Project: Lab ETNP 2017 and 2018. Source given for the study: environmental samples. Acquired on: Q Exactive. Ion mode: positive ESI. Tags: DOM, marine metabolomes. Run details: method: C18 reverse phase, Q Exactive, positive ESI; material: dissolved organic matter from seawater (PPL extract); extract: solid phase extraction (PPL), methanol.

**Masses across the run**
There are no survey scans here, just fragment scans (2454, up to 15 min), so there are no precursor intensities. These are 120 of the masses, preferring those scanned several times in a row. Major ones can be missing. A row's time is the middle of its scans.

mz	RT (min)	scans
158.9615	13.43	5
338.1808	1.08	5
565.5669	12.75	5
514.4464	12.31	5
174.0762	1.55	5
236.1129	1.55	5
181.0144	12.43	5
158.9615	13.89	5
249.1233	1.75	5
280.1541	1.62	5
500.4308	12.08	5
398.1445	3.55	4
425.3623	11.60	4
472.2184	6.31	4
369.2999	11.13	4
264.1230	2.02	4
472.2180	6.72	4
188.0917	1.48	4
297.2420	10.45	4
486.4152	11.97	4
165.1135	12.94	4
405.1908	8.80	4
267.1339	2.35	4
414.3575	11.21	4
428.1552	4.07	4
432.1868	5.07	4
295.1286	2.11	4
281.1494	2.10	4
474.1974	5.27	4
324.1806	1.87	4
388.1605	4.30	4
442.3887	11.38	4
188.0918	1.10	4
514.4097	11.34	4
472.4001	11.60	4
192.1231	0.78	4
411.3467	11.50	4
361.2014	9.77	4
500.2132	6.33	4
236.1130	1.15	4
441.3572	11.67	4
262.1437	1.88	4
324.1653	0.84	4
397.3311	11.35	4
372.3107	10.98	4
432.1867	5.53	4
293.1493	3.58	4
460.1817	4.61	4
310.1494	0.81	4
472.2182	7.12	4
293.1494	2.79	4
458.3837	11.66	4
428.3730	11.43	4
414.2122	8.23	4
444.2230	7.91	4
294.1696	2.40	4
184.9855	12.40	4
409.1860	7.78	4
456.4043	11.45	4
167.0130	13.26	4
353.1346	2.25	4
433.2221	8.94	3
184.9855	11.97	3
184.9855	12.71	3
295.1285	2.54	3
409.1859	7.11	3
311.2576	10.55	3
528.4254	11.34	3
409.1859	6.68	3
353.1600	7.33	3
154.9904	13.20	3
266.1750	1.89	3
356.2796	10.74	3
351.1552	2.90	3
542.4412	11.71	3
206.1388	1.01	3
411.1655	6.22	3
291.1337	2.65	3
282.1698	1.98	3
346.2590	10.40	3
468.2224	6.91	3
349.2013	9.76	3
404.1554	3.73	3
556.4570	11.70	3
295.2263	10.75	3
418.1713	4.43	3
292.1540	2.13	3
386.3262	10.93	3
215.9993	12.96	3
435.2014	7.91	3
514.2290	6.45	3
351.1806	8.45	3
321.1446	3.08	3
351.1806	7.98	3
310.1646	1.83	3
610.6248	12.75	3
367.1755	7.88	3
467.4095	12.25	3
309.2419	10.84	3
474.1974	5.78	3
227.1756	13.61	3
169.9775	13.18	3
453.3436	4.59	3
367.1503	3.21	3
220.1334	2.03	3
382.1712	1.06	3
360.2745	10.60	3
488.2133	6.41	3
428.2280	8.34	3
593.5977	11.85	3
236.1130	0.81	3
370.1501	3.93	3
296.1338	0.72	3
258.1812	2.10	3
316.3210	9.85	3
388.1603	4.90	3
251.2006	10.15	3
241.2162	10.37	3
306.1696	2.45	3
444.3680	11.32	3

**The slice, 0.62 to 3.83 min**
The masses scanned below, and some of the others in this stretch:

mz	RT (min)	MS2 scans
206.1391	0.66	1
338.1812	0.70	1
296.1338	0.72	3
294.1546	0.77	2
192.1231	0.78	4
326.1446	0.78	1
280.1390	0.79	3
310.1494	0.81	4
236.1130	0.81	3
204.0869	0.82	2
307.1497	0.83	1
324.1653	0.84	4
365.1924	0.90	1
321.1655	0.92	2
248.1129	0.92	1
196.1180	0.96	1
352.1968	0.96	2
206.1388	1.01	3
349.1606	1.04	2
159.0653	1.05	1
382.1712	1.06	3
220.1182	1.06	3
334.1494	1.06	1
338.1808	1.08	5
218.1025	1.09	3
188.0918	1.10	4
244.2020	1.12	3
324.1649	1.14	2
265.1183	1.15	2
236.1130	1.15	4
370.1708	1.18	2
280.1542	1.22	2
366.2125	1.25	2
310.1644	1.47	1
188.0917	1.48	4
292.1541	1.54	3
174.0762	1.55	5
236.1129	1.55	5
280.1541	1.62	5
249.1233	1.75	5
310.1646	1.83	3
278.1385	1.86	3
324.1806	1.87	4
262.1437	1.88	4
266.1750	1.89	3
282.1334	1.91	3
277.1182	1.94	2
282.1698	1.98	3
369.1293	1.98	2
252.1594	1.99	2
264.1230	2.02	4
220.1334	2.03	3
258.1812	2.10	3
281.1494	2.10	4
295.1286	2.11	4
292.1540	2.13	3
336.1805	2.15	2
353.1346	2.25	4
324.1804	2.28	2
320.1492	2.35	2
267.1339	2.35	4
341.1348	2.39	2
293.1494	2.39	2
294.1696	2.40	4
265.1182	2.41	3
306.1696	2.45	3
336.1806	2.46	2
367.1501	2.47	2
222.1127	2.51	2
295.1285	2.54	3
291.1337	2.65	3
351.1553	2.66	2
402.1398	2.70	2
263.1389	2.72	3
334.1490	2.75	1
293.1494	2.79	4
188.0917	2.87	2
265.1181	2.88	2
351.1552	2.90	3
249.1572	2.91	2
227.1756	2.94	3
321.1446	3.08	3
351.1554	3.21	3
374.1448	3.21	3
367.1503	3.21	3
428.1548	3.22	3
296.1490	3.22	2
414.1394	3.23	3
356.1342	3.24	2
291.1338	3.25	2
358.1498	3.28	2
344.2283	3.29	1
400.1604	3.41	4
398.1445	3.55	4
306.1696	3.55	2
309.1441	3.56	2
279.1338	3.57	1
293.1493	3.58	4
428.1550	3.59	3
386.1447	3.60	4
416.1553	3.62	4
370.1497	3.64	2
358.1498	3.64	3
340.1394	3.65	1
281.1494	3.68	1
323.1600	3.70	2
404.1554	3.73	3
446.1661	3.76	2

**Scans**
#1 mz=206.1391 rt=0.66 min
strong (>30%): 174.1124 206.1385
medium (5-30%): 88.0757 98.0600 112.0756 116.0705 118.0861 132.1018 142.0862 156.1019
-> Composition C9H20NO4+; not identified further. This scan alone may not settle the call.
Peak assignments: m/z 206.1385 precursor; m/z 174.1124 C8H16NO3+ (CH4O lost); m/z 156.1019 C8H14NO2+; m/z 142.0862 C7H12NO2+; m/z 132.1018 C6H14NO2+ (C3H6O2 lost); m/z 118.0861 C5H12NO2+ (C4H8O2 lost); m/z 116.0705 C5H10NO2+ (C4H10O2 lost); m/z 112.0756 C6H10NO+; m/z 98.0600 C5H8NO+; m/z 88.0757 C4H10NO+ (C5H10O3 lost)

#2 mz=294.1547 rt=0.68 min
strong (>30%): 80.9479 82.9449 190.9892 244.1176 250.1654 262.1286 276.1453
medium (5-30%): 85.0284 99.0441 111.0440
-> C12H24NO7+; most likely C12H23NO7 as [M+H]+. No structure assigned.
Peak assignments: m/z 276.1453 C12H22NO6+ (H2O lost); m/z 262.1286 C11H20NO6+ (CH4O lost); m/z 250.1654 C11H24NO5+ (CO2 lost); m/z 244.1176 C11H18NO5+; m/z 111.0440 C6H7O2+; m/z 99.0441 C5H7O2+ (C7H17NO5 lost); m/z 85.0284 C4H5O2+

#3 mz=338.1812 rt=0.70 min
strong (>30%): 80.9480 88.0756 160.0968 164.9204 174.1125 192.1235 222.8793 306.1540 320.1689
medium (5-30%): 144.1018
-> C14H28NO8+; most likely C14H27NO8 as [M+H]+. No structure assigned. Class: Organooxygen compounds. This scan alone may not settle the call.
Peak assignments: m/z 320.1689 C14H26NO7+ (H2O lost); m/z 306.1540 C13H24NO7+ (CH4O lost); m/z 192.1235 C8H18NO4+ (C6H10O4 lost); m/z 174.1125 C8H16NO3+ (C6H12O5 lost); m/z 160.0968 C7H14NO3+ (C7H14O5 lost); m/z 144.1018 C7H14NO2+ (C7H14O6 lost); m/z 88.0756 C4H10NO+

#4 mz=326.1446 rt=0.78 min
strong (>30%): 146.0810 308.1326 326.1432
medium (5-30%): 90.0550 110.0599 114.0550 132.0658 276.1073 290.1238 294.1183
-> C12H24NO9+; most likely C12H23NO9 as [M+H]+. No structure assigned. Class: Organooxygen compounds.
Peak assignments: m/z 326.1432 precursor; m/z 308.1326 C12H22NO8+ (H2O lost); m/z 294.1183 C11H20NO8+ (CH4O lost); m/z 290.1238 C12H20NO7+ (2 H2O lost); m/z 276.1073 C11H18NO7+; m/z 146.0810 C6H12NO3+ (C6H12O6 lost); m/z 132.0658 C5H10NO3+ (C7H14O6 lost); m/z 114.0550 C5H8NO2+; m/z 110.0599 C6H8NO+; m/z 90.0550 C3H8NO2+

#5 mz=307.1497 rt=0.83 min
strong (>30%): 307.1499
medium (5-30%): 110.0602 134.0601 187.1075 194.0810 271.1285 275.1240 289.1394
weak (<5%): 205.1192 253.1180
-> C12H23N2O7+; most likely C12H22N2O7 as [M+H]+. No structure assigned.
Peak assignments: m/z 307.1499 precursor; m/z 289.1394 C12H21N2O6+ (H2O lost); m/z 275.1240 C11H19N2O6+ (CH4O lost); m/z 271.1285 C12H19N2O5+ (2 H2O lost); m/z 253.1180 C12H17N2O4+ (3 H2O lost); m/z 205.1192 C8H17N2O4+ (C4H6O3 lost); m/z 194.0810 C10H12NO3+; m/z 187.1075 C8H15N2O3+ (C4H8O4 lost); m/z 134.0601 C8H8NO+; m/z 110.0602 C6H8NO+ (C6H15NO6 lost)

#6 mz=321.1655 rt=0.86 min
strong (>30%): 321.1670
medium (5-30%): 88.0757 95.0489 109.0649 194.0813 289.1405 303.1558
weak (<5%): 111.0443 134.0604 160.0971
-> Composition C13H25N2O7+; not identified further. This scan alone may not settle the call.
Peak assignments: m/z 321.1670 precursor; m/z 303.1558 C13H23N2O6+ (H2O lost); m/z 289.1405 C12H21N2O6+ (CH4O lost); m/z 194.0813 C10H12NO3+; m/z 160.0971 C7H14NO3+ (C6H11NO4 lost); m/z 134.0604 C8H8NO+; m/z 111.0443 C6H7O2+; m/z 109.0649 C7H9O+; m/z 95.0489 C6H7O+; m/z 88.0757 C4H10NO+

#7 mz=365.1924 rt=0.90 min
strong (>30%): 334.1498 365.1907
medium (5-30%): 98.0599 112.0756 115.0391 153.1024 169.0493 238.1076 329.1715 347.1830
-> Best ion formula, uncertain: C15H29N2O8+.
Peak assignments: m/z 365.1907 precursor; m/z 347.1830 C15H27N2O7+ (H2O lost); m/z 334.1498 C14H24NO8+ (CH5N lost); m/z 329.1715 C15H25N2O6+ (2 H2O lost); m/z 238.1076 C12H16NO4+; m/z 169.0493 C8H9O4+; m/z 153.1024 C8H13N2O+; m/z 115.0391 C5H7O3+; m/z 112.0756 C6H10NO+; m/z 98.0599 C5H8NO+

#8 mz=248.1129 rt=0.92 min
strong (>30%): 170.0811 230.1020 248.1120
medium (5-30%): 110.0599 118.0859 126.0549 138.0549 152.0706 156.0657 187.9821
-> Composition C10H18NO6+; not identified further.
Peak assignments: m/z 248.1120 precursor; m/z 230.1020 C10H16NO5+ (H2O lost); m/z 170.0811 C8H12NO3+ (C2H6O3 lost); m/z 156.0657 C7H10NO3+ (C3H8O3 lost); m/z 152.0706 C8H10NO2+; m/z 138.0549 C7H8NO2+; m/z 126.0549 C6H8NO2+ (C4H10O4 lost); m/z 118.0859 C5H12NO2+ (C5H6O4 lost); m/z 110.0599 C6H8NO+ (C4H10O5 lost)

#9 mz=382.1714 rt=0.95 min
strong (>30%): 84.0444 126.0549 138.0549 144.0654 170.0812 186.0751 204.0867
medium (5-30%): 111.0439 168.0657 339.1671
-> Tentatively alpha-Fucp-(1->3)-GlcpNAcOMe, COC1OC(CO)C(O)C(OC2OC(C)C(O)C(O)C2O)C1NC(C)=O or a related isomer (C15H27NO10, [M+H]+). Class: Organooxygen compounds.
Peak assignments: m/z 204.0867 C8H14NO5+ (C7H14O5 lost); m/z 186.0751 C8H12NO4+ (C7H16O6 lost); m/z 170.0812 C8H12NO3+; m/z 168.0657 C8H10NO3+; m/z 144.0654 C6H10NO3+; m/z 138.0549 C7H8NO2+; m/z 126.0549 C6H8NO2+; m/z 111.0439 C6H7O2+; m/z 84.0444 C4H6NO+

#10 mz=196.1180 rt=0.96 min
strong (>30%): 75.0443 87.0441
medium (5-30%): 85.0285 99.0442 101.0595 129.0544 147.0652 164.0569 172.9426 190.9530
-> C7H18NO5+; most likely C7H14O5 as [M+NH4]+. No structure assigned. Class: Organooxygen compounds.
Possible structures for C7H14O5 [M+NH4]+ (probability): 2-(dimethoxymethyl)oxolane-3,4-diol, COC(OC)C1OCC(O)C1O (0.04); 5-(hydroxymethyl)-2,4-dimethoxyoxolan-3-ol, COC1OC(CO)C(OC)C1O (0.03); 2-(hydroxymethyl)-4,5-dimethoxyoxolan-3-ol, COC1OC(CO)C(O)C1OC (0.03); something else (0.90)
Peak assignments: m/z 147.0652 C6H11O4+; m/z 129.0544 C6H9O3+; m/z 101.0595 C5H9O2+; m/z 99.0442 C5H7O2+; m/z 87.0441 C4H7O2+; m/z 85.0285 C4H5O2+; m/z 75.0443 C3H7O2+ (C4H11NO3 lost)

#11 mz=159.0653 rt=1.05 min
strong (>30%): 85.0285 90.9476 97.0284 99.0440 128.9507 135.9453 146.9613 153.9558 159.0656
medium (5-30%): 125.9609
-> Composition C7H11O4+; not identified further. May be an in-source fragment. Much of the strong signal is not assigned to this ion.

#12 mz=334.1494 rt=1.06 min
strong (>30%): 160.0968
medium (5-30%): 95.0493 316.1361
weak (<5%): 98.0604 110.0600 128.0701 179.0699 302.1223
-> Best ion formula, uncertain: C14H24NO8+.
Peak assignments: m/z 160.0968 C7H14NO3+ (C7H10O5 lost); m/z 128.0701 C6H10NO2+; m/z 95.0493 C6H7O+

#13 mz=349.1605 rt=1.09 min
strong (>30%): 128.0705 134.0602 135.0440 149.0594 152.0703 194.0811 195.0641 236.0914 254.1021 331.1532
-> C14H25N2O8+; most likely C14H24N2O8 as [M+H]+. No structure assigned.
Peak assignments: m/z 254.1021 C12H16NO5+; m/z 236.0914 C12H14NO4+; m/z 152.0703 C8H10NO2+ (C6H15NO6 lost); m/z 149.0594 C9H9O2+; m/z 135.0440 C8H7O2+; m/z 134.0602 C8H8NO+; m/z 128.0705 C6H10NO2+

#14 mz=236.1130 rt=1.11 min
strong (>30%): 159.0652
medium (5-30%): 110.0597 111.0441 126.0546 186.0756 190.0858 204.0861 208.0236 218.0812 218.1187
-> Likely triacetin, CC(=O)OCC(COC(C)=O)OC(C)=O (C9H14O6, [M+NH4]+).
Possible structures for C9H14O6 [M+NH4]+ (probability): triacetin, CC(=O)OCC(COC(C)=O)OC(C)=O (0.76); 1,1-diacetyloxypropan-2-yl acetate, CC(=O)OC(C)C(OC(C)=O)OC(C)=O (0.04); something else (0.20)
Peak assignments: m/z 204.0861 C8H14NO5+ (CH4O lost); m/z 186.0756 C8H12NO4+; m/z 159.0652 C7H11O4+ (C2H7NO2 lost); m/z 111.0441 C6H7O2+

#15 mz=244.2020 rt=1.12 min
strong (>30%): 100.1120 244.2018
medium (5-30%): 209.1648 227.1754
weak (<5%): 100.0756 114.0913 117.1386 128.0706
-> [M+H]+ of C12H25N3O2; best candidate, uncertain: N'-(6-aminohexyl)hexanediamide, NCCCCCCNC(=O)CCCCC(N)=O.
Possible structures for C12H25N3O2 [M+H]+ (probability): N'-(6-aminohexyl)hexanediamide, NCCCCCCNC(=O)CCCCC(N)=O (0.52); something else (0.48)
Peak assignments: m/z 244.2018 precursor; m/z 227.1754 C12H23N2O2+ (NH3 lost); m/z 209.1648 C12H21N2O+ (H2O + NH3 lost); m/z 128.0706 C6H10NO2+ (C6H16N2 lost); m/z 117.1386 C6H17N2+ (C6H9NO2 lost); m/z 114.0913 C6H12NO+ (C6H14N2O lost); m/z 100.1120 C6H14N+ (C6H12N2O2 lost)

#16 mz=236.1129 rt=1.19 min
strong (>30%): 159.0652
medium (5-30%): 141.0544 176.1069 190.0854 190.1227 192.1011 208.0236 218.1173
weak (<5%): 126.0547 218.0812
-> Likely triacetin, CC(=O)OCC(COC(C)=O)OC(C)=O (C9H14O6, [M+NH4]+).
Possible structures for C9H14O6 [M+NH4]+ (probability): triacetin, CC(=O)OCC(COC(C)=O)OC(C)=O (0.78); 1,1-diacetyloxypropan-2-yl acetate, CC(=O)OC(C)C(OC(C)=O)OC(C)=O (0.04); something else (0.18)
Peak assignments: m/z 159.0652 C7H11O4+ (C2H7NO2 lost); m/z 141.0544 C7H9O3+

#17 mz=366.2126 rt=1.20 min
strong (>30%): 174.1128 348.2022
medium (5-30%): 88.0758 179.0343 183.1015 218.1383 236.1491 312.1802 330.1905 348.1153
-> C16H32NO8+; most likely C16H31NO8 as [M+H]+. No structure assigned. This scan alone may not settle the call.
Peak assignments: m/z 348.2022 C16H30NO7+ (H2O lost); m/z 330.1905 C16H28NO6+ (2 H2O lost); m/z 312.1802 C16H26NO5+ (3 H2O lost); m/z 236.1491 C10H22NO5+ (C6H10O3 lost); m/z 218.1383 C10H20NO4+ (C6H12O4 lost); m/z 183.1015 C10H15O3+; m/z 179.0343 C9H7O4+; m/z 174.1128 C8H16NO3+ (C8H16O5 lost); m/z 88.0758 C4H10NO+

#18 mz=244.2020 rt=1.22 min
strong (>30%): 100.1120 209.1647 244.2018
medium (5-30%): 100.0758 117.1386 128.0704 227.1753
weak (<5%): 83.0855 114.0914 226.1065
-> [M+H]+ of C12H25N3O2; best candidate, uncertain: N'-(6-aminohexyl)hexanediamide, NCCCCCCNC(=O)CCCCC(N)=O.
Possible structures for C12H25N3O2 [M+H]+ (probability): N'-(6-aminohexyl)hexanediamide, NCCCCCCNC(=O)CCCCC(N)=O (0.52); something else (0.48)
Peak assignments: m/z 244.2018 precursor; m/z 227.1753 C12H23N2O2+ (NH3 lost); m/z 209.1647 C12H21N2O+ (H2O + NH3 lost); m/z 128.0704 C6H10NO2+ (C6H16N2 lost); m/z 117.1386 C6H17N2+ (C6H9NO2 lost); m/z 100.1120 C6H14N+ (C6H12N2O2 lost); m/z 100.0758 C5H10NO+ (C7H16N2O lost)

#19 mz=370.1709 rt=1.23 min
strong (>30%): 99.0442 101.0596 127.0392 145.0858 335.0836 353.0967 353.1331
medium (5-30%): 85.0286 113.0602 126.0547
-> Composition C14H28NO10+; not identified further. This scan alone may not settle the call.
Peak assignments: m/z 145.0858 C7H13O3+; m/z 127.0392 C6H7O3+; m/z 113.0602 C6H9O2+; m/z 101.0596 C5H9O2+; m/z 99.0442 C5H7O2+; m/z 85.0286 C4H5O2+

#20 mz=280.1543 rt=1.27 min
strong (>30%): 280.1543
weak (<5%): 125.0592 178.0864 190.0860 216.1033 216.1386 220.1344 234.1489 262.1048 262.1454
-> Best ion formula, uncertain: C15H22NO4+.
Peak assignments: m/z 280.1543 precursor; m/z 234.1489 C14H20NO2+ (CH2O2 lost); m/z 216.1386 C14H18NO+ (CH2O2 + H2O lost); m/z 190.0860 C11H12NO2+ (C4H10O2 lost); m/z 178.0864 C10H12NO2+ (C5H10O2 lost); m/z 125.0592 C7H9O2+ (C8H13NO2 lost)

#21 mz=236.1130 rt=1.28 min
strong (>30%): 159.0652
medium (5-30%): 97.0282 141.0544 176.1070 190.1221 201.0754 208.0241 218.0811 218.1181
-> Likely triacetin, CC(=O)OCC(COC(C)=O)OC(C)=O (C9H14O6, [M+NH4]+).
Possible structures for C9H14O6 [M+NH4]+ (probability): triacetin, CC(=O)OCC(COC(C)=O)OC(C)=O (0.78); 1,1-diacetyloxypropan-2-yl acetate, CC(=O)OC(C)C(OC(C)=O)OC(C)=O (0.04); something else (0.18)
Peak assignments: m/z 201.0754 C9H13O5+ (H2O + NH3 lost); m/z 159.0652 C7H11O4+ (C2H7NO2 lost); m/z 141.0544 C7H9O3+; m/z 97.0282 C5H5O2+

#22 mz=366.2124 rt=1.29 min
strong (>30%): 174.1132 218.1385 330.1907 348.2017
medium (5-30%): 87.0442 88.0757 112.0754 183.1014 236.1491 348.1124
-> Best ion formula, uncertain: C16H32NO8+.
Peak assignments: m/z 348.2017 C16H30NO7+ (H2O lost); m/z 330.1907 C16H28NO6+ (2 H2O lost); m/z 236.1491 C10H22NO5+ (C6H10O3 lost); m/z 218.1385 C10H20NO4+ (C6H12O4 lost); m/z 183.1014 C10H15O3+; m/z 174.1132 C8H16NO3+ (C8H16O5 lost); m/z 112.0754 C6H10NO+; m/z 88.0757 C4H10NO+; m/z 87.0442 C4H7O2+

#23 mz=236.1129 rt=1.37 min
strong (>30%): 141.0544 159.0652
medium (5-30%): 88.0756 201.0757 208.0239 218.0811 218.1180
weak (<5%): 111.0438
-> Likely triacetin, CC(=O)OCC(COC(C)=O)OC(C)=O (C9H14O6, [M+NH4]+).
Possible structures for C9H14O6 [M+NH4]+ (probability): triacetin, CC(=O)OCC(COC(C)=O)OC(C)=O (0.76); 1,1-diacetyloxypropan-2-yl acetate, CC(=O)OC(C)C(OC(C)=O)OC(C)=O (0.04); something else (0.20)
Peak assignments: m/z 201.0757 C9H13O5+ (H2O + NH3 lost); m/z 159.0652 C7H11O4+ (C2H7NO2 lost); m/z 141.0544 C7H9O3+; m/z 111.0438 C6H7O2+

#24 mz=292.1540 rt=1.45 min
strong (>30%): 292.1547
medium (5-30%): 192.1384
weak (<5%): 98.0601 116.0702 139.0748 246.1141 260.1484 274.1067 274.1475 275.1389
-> Best ion formula, uncertain: C16H22NO4+.
Possible structures for C16H21NO4 [M+H]+ (probability): CCCCN1C(=O)CC(C(=O)O)C1c1ccc(OC)cc1 (0.14); something else (0.86)
Peak assignments: m/z 292.1547 precursor; m/z 192.1384 C12H18NO+ (C4H4O3 lost); m/z 139.0748 C8H11O2+ (C8H11NO2 lost); m/z 116.0702 C5H10NO2+ (C11H12O2 lost); m/z 98.0601 C5H8NO+ (C11H14O3 lost)

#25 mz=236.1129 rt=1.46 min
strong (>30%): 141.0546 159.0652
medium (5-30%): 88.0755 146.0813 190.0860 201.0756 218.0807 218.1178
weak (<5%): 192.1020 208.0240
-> Likely triacetin, CC(=O)OCC(COC(C)=O)OC(C)=O (C9H14O6, [M+NH4]+).
Possible structures for C9H14O6 [M+NH4]+ (probability): triacetin, CC(=O)OCC(COC(C)=O)OC(C)=O (0.76); 1,1-diacetyloxypropan-2-yl acetate, CC(=O)OC(C)C(OC(C)=O)OC(C)=O (0.04); something else (0.20)
Peak assignments: m/z 201.0756 C9H13O5+ (H2O + NH3 lost); m/z 159.0652 C7H11O4+ (C2H7NO2 lost); m/z 141.0546 C7H9O3+

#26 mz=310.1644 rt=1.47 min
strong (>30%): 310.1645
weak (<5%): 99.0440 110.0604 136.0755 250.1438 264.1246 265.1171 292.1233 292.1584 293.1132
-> Best ion formula, uncertain: C16H24NO5+. This ion alone may not settle the call.

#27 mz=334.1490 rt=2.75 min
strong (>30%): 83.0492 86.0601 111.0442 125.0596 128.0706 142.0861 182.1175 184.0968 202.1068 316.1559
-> Composition C14H24NO8+; not identified further.
Peak assignments: m/z 202.1068 C9H16NO4+ (C5H8O4 lost); m/z 184.0968 C9H14NO3+ (C5H10O5 lost); m/z 182.1175 C10H16NO2+ (C4H8O6 lost); m/z 125.0596 C7H9O2+; m/z 111.0442 C6H7O2+; m/z 83.0492 C5H7O+

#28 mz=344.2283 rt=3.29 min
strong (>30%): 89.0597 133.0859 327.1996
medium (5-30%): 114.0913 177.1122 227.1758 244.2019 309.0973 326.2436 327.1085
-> Composition C14H34NO8+; not identified further. Class: Organooxygen compounds.
Peak assignments: m/z 327.1996 C14H31O8+ (NH3 lost); m/z 177.1122 C8H17O4+; m/z 133.0859 C6H13O3+; m/z 89.0597 C4H9O2+

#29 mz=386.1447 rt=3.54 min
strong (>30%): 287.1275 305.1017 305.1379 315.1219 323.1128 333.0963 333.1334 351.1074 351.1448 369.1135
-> C17H24NO9+; most likely C17H20O9 as [M+NH4]+. No structure assigned.
Peak assignments: m/z 351.1074 C17H19O8+ (H2O + NH3 lost); m/z 333.0963 C17H17O7+ (2 H2O + NH3 lost); m/z 323.1128 C16H19O7+ (CH5NO2 lost); m/z 305.1017 C16H17O6+

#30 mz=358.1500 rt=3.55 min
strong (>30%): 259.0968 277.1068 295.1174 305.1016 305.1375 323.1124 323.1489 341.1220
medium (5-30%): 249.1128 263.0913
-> C16H24NO8+; most likely C16H20O8 as [M+NH4]+. No structure assigned.
Peak assignments: m/z 341.1220 C16H21O8+ (NH3 lost); m/z 323.1124 C16H19O7+ (H2O + NH3 lost); m/z 305.1016 C16H17O6+ (2 H2O + NH3 lost); m/z 295.1174 C15H19O6+ (CH5NO2 lost); m/z 277.1068 C15H17O5+; m/z 263.0913 C14H15O5+; m/z 259.0968 C15H15O4+; m/z 249.1128 C14H17O4+ (C2H7NO4 lost)

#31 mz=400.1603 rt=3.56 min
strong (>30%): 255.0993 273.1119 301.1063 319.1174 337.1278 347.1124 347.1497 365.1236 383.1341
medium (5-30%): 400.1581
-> C18H26NO9+; most likely C18H22O9 as [M+NH4]+. No structure assigned.
Peak assignments: m/z 400.1581 precursor; m/z 383.1341 C18H23O9+ (NH3 lost); m/z 365.1236 C18H21O8+ (H2O + NH3 lost); m/z 347.1124 C18H19O7+ (2 H2O + NH3 lost); m/z 337.1278 C17H21O7+ (CH5NO2 lost); m/z 319.1174 C17H19O6+; m/z 301.1063 C17H17O5+; m/z 273.1119 C16H17O4+

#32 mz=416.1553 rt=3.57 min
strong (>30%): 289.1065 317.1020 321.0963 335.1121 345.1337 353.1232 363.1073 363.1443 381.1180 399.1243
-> C18H26NO10+; most likely C18H22O10 as [M+NH4]+. No structure assigned.
Peak assignments: m/z 381.1180 C18H21O9+ (H2O + NH3 lost); m/z 363.1073 C18H19O8+ (2 H2O + NH3 lost); m/z 353.1232 C17H21O8+ (CH5NO2 lost); m/z 335.1121 C17H19O7+; m/z 321.0963 C16H17O7+; m/z 317.1020 C17H17O6+; m/z 289.1065 C16H17O5+

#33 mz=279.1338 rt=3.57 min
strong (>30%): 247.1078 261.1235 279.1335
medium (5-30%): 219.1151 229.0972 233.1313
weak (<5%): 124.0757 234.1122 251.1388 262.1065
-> Composition C14H19N2O4+; not identified further.
Peak assignments: m/z 279.1335 precursor; m/z 262.1065 C14H16NO4+ (NH3 lost); m/z 261.1235 C14H17N2O3+ (H2O lost); m/z 251.1388 C13H19N2O3+ (CO lost); m/z 247.1078 C13H15N2O3+ (CH4O lost); m/z 234.1122 C13H16NO3+ (CH3NO lost); m/z 229.0972 C13H13N2O2+; m/z 124.0757 C7H10NO+ (C7H9NO3 lost)

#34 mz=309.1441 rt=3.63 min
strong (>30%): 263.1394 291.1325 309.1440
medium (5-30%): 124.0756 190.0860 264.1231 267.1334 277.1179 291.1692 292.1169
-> Composition C15H21N2O5+; not identified further.
Peak assignments: m/z 309.1440 precursor; m/z 292.1169 C15H18NO5+ (NH3 lost); m/z 291.1325 C15H19N2O4+ (H2O lost); m/z 277.1179 C14H17N2O4+ (CH4O lost); m/z 267.1334 C13H19N2O4+ (C2H2O lost); m/z 264.1231 C14H18NO4+ (CH3NO lost); m/z 263.1394 C14H19N2O3+ (CH2O2 lost); m/z 190.0860 C11H12NO2+ (C4H9NO3 lost); m/z 124.0756 C7H10NO+ (C8H11NO4 lost)

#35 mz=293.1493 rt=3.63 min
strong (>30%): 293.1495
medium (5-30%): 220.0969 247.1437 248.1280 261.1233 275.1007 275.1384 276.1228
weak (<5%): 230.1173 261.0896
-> C15H21N2O4+; most likely C15H20N2O4 as [M+H]+. No structure assigned.
Possible structures for C15H20N2O4 [M+H]+ (probability): Bripiodionen, CC(C)C1OC(=C2C(=O)C(CC(N)=O)N=C2O)C=CC1C (0.06); Epiderstatin, CC1CC(C)C(O)=NC1=CC(=O)CC1CC(=O)N=C(O)C1 (0.05); something else (0.89)
Peak assignments: m/z 293.1495 precursor; m/z 276.1228 C15H18NO4+ (NH3 lost); m/z 275.1384 C15H19N2O3+ (H2O lost); m/z 261.1233 C14H17N2O3+ (CH4O lost); m/z 248.1280 C14H18NO3+ (CH3NO lost); m/z 247.1437 C14H19N2O2+ (CH2O2 lost); m/z 230.1173 C14H16NO2+ (CH5NO2 lost); m/z 220.0969 C12H14NO3+ (C3H7NO lost)

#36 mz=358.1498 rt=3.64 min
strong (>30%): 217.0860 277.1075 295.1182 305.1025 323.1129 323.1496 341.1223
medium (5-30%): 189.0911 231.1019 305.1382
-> Composition C16H24NO8+; not identified further.
Peak assignments: m/z 341.1223 C16H21O8+ (NH3 lost); m/z 323.1129 C16H19O7+ (H2O + NH3 lost); m/z 305.1025 C16H17O6+ (2 H2O + NH3 lost); m/z 295.1182 C15H19O6+ (CH5NO2 lost); m/z 277.1075 C15H17O5+; m/z 231.1019 C14H15O3+; m/z 217.0860 C13H13O3+; m/z 189.0911 C12H13O2+ (C4H11NO6 lost)

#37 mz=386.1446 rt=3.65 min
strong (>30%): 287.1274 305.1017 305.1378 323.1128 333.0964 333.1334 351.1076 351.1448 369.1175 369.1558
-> C17H24NO9+; most likely C17H20O9 as [M+NH4]+. No structure assigned.
Peak assignments: m/z 369.1175 C17H21O9+ (NH3 lost); m/z 351.1076 C17H19O8+ (H2O + NH3 lost); m/z 333.0964 C17H17O7+ (2 H2O + NH3 lost); m/z 323.1128 C16H19O7+ (CH5NO2 lost); m/z 305.1017 C16H17O6+

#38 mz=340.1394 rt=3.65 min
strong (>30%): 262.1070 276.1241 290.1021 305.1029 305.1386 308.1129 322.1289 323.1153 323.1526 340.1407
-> Composition C16H22NO7+; not identified further.
Peak assignments: m/z 340.1407 precursor; m/z 322.1289 C16H20NO6+ (H2O lost); m/z 308.1129 C15H18NO6+ (CH4O lost); m/z 305.1029 C16H17O6+ (H2O + NH3 lost); m/z 290.1021 C15H16NO5+; m/z 276.1241 C15H18NO4+ (CH2O2 + H2O lost); m/z 262.1070 C14H16NO4+ (C2H6O3 lost)

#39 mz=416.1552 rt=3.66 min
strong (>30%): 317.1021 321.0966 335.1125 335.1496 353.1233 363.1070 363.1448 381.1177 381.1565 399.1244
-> C18H26NO10+; most likely C18H22O10 as [M+NH4]+. No structure assigned.
Peak assignments: m/z 381.1177 C18H21O9+ (H2O + NH3 lost); m/z 363.1070 C18H19O8+ (2 H2O + NH3 lost); m/z 353.1233 C17H21O8+ (CH5NO2 lost); m/z 335.1125 C17H19O7+; m/z 321.0966 C16H17O7+; m/z 317.1021 C17H17O6+

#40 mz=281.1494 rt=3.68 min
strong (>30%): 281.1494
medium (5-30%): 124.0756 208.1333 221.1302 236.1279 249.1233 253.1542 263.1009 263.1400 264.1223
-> Composition C14H21N2O4+; not identified further.
Peak assignments: m/z 281.1494 precursor; m/z 264.1223 C14H18NO4+ (NH3 lost); m/z 263.1400 C14H19N2O3+ (H2O lost); m/z 253.1542 C13H21N2O3+ (CO lost); m/z 249.1233 C13H17N2O3+ (CH4O lost); m/z 236.1279 C13H18NO3+ (CH3NO lost); m/z 208.1333 C12H18NO2+ (C2H3NO2 lost); m/z 124.0756 C7H10NO+ (C7H11NO3 lost)

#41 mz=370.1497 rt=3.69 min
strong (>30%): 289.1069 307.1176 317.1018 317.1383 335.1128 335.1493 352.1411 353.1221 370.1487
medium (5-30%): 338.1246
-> Composition C17H24NO8+; not identified further.
Peak assignments: m/z 370.1487 precursor; m/z 353.1221 C17H21O8+ (NH3 lost); m/z 338.1246 C16H20NO7+ (CH4O lost); m/z 335.1128 C17H19O7+ (H2O + NH3 lost); m/z 317.1018 C17H17O6+ (2 H2O + NH3 lost); m/z 307.1176 C16H19O6+ (CH5NO2 lost); m/z 289.1069 C16H17O5+

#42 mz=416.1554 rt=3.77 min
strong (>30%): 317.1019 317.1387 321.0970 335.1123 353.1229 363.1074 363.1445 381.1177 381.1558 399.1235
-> C18H26NO10+; most likely C18H22O10 as [M+NH4]+. No structure assigned.
Peak assignments: m/z 381.1177 C18H21O9+ (H2O + NH3 lost); m/z 363.1074 C18H19O8+ (2 H2O + NH3 lost); m/z 353.1229 C17H21O8+ (CH5NO2 lost); m/z 335.1123 C17H19O7+; m/z 321.0970 C16H17O7+; m/z 317.1019 C17H17O6+

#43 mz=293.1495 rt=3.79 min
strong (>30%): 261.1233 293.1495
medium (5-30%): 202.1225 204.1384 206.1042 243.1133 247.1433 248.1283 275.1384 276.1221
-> Composition C15H21N2O4+; not identified further.
Peak assignments: m/z 293.1495 precursor; m/z 276.1221 C15H18NO4+ (NH3 lost); m/z 275.1384 C15H19N2O3+ (H2O lost); m/z 261.1233 C14H17N2O3+ (CH4O lost); m/z 248.1283 C14H18NO3+ (CH3NO lost); m/z 247.1433 C14H19N2O2+ (CH2O2 lost); m/z 243.1133 C14H15N2O2+; m/z 206.1042 C11H14N2O2+•; m/z 204.1384 C13H18NO+ (C2H3NO3 lost); m/z 202.1225 C13H16NO+ (C2H5NO3 lost)

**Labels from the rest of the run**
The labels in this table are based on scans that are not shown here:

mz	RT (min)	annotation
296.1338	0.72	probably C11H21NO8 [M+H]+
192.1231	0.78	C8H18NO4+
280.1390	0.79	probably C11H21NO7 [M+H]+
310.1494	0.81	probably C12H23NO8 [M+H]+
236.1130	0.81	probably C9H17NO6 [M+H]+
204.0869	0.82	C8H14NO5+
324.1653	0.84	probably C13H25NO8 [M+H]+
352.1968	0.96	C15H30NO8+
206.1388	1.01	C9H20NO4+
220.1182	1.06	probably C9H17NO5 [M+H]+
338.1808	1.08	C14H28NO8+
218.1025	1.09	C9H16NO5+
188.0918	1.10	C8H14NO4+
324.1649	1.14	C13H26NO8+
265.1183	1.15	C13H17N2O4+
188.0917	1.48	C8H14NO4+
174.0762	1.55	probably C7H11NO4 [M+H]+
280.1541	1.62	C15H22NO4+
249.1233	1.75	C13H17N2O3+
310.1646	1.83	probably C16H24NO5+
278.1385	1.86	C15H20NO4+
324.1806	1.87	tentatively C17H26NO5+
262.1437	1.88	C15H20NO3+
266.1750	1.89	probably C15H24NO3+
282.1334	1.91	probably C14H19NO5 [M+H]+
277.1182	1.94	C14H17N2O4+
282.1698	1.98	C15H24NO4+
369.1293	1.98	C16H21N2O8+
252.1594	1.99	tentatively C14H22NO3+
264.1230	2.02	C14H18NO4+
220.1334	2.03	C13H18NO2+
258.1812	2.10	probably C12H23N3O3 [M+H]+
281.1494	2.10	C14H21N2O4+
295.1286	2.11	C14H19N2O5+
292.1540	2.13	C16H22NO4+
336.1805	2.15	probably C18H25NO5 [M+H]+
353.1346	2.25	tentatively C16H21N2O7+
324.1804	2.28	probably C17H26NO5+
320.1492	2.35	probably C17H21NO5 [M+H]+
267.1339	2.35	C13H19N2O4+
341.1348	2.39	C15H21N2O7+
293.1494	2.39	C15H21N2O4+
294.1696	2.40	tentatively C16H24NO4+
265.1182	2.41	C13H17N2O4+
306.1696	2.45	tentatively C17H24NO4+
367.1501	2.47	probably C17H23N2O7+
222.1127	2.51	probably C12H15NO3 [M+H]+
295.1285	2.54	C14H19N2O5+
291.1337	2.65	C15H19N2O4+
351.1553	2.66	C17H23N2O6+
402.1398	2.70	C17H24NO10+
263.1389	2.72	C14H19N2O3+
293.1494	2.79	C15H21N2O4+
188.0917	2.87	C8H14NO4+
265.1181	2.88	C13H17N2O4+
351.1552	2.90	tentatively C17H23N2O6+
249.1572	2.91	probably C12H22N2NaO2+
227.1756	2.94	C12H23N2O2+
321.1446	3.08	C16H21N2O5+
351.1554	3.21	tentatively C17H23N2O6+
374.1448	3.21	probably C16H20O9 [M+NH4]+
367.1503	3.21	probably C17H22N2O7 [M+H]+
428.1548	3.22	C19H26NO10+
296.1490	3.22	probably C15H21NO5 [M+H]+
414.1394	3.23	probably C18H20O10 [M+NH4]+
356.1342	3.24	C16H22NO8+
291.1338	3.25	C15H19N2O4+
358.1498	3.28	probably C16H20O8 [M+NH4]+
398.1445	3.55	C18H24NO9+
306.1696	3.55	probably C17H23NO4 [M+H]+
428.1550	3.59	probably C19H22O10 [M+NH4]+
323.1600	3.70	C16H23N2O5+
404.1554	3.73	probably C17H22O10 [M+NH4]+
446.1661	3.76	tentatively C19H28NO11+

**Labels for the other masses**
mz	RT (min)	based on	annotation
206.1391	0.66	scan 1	probably C9H20NO4+
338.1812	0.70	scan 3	probably C14H27NO8 [M+H]+
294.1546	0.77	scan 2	probably C12H23NO7 [M+H]+
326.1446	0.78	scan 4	probably C12H23NO9 [M+H]+
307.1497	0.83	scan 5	probably C12H22N2O7 [M+H]+
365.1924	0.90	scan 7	tentatively C15H29N2O8+
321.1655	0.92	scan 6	probably C13H25N2O7+
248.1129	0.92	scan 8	C10H18NO6+
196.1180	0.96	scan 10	probably C7H14O5 [M+NH4]+
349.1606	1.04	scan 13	probably C14H24N2O8 [M+H]+
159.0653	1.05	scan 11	probably C7H11O4+ (the spectrum may be mixed)
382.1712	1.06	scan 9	tentatively alpha-Fucp-(1->3)-GlcpNAcOMe or an isomer, C15H27NO10 [M+H]+
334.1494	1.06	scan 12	tentatively C14H24NO8+
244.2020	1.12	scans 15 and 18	tentatively N'-(6-aminohexyl)hexanediamide, C12H25N3O2 [M+H]+, usually a lab contaminant
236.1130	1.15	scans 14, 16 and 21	likely triacetin, C9H14O6 [M+NH4]+
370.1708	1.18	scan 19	probably C14H28NO10+
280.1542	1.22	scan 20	tentatively C15H22NO4+
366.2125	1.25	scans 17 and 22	probably C16H31NO8 [M+H]+
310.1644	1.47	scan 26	tentatively C16H24NO5+
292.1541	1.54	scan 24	tentatively C16H22NO4+
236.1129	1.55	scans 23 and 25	likely triacetin, C9H14O6 [M+NH4]+
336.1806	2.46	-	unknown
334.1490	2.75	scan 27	C14H24NO8+
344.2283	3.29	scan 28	C14H34NO8+, in a PEG-type series, so probably a contaminant
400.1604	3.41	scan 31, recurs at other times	probably C18H22O9 [M+NH4]+ (perhaps background, or a peak's tail)
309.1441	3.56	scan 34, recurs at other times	C15H21N2O5+ (perhaps background, or a peak's tail)
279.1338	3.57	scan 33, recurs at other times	C14H19N2O4+ (perhaps background, or a peak's tail)
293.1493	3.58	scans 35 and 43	probably C15H20N2O4 [M+H]+
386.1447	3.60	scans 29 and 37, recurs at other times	probably C17H20O9 [M+NH4]+ (perhaps background, or a peak's tail)
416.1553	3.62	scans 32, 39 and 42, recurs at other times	probably C18H22O10 [M+NH4]+ (perhaps background, or a peak's tail)
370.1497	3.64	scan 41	C17H24NO8+
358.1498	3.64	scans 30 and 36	probably C16H20O8 [M+NH4]+
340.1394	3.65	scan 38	C16H22NO7+
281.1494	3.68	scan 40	C14H21N2O4+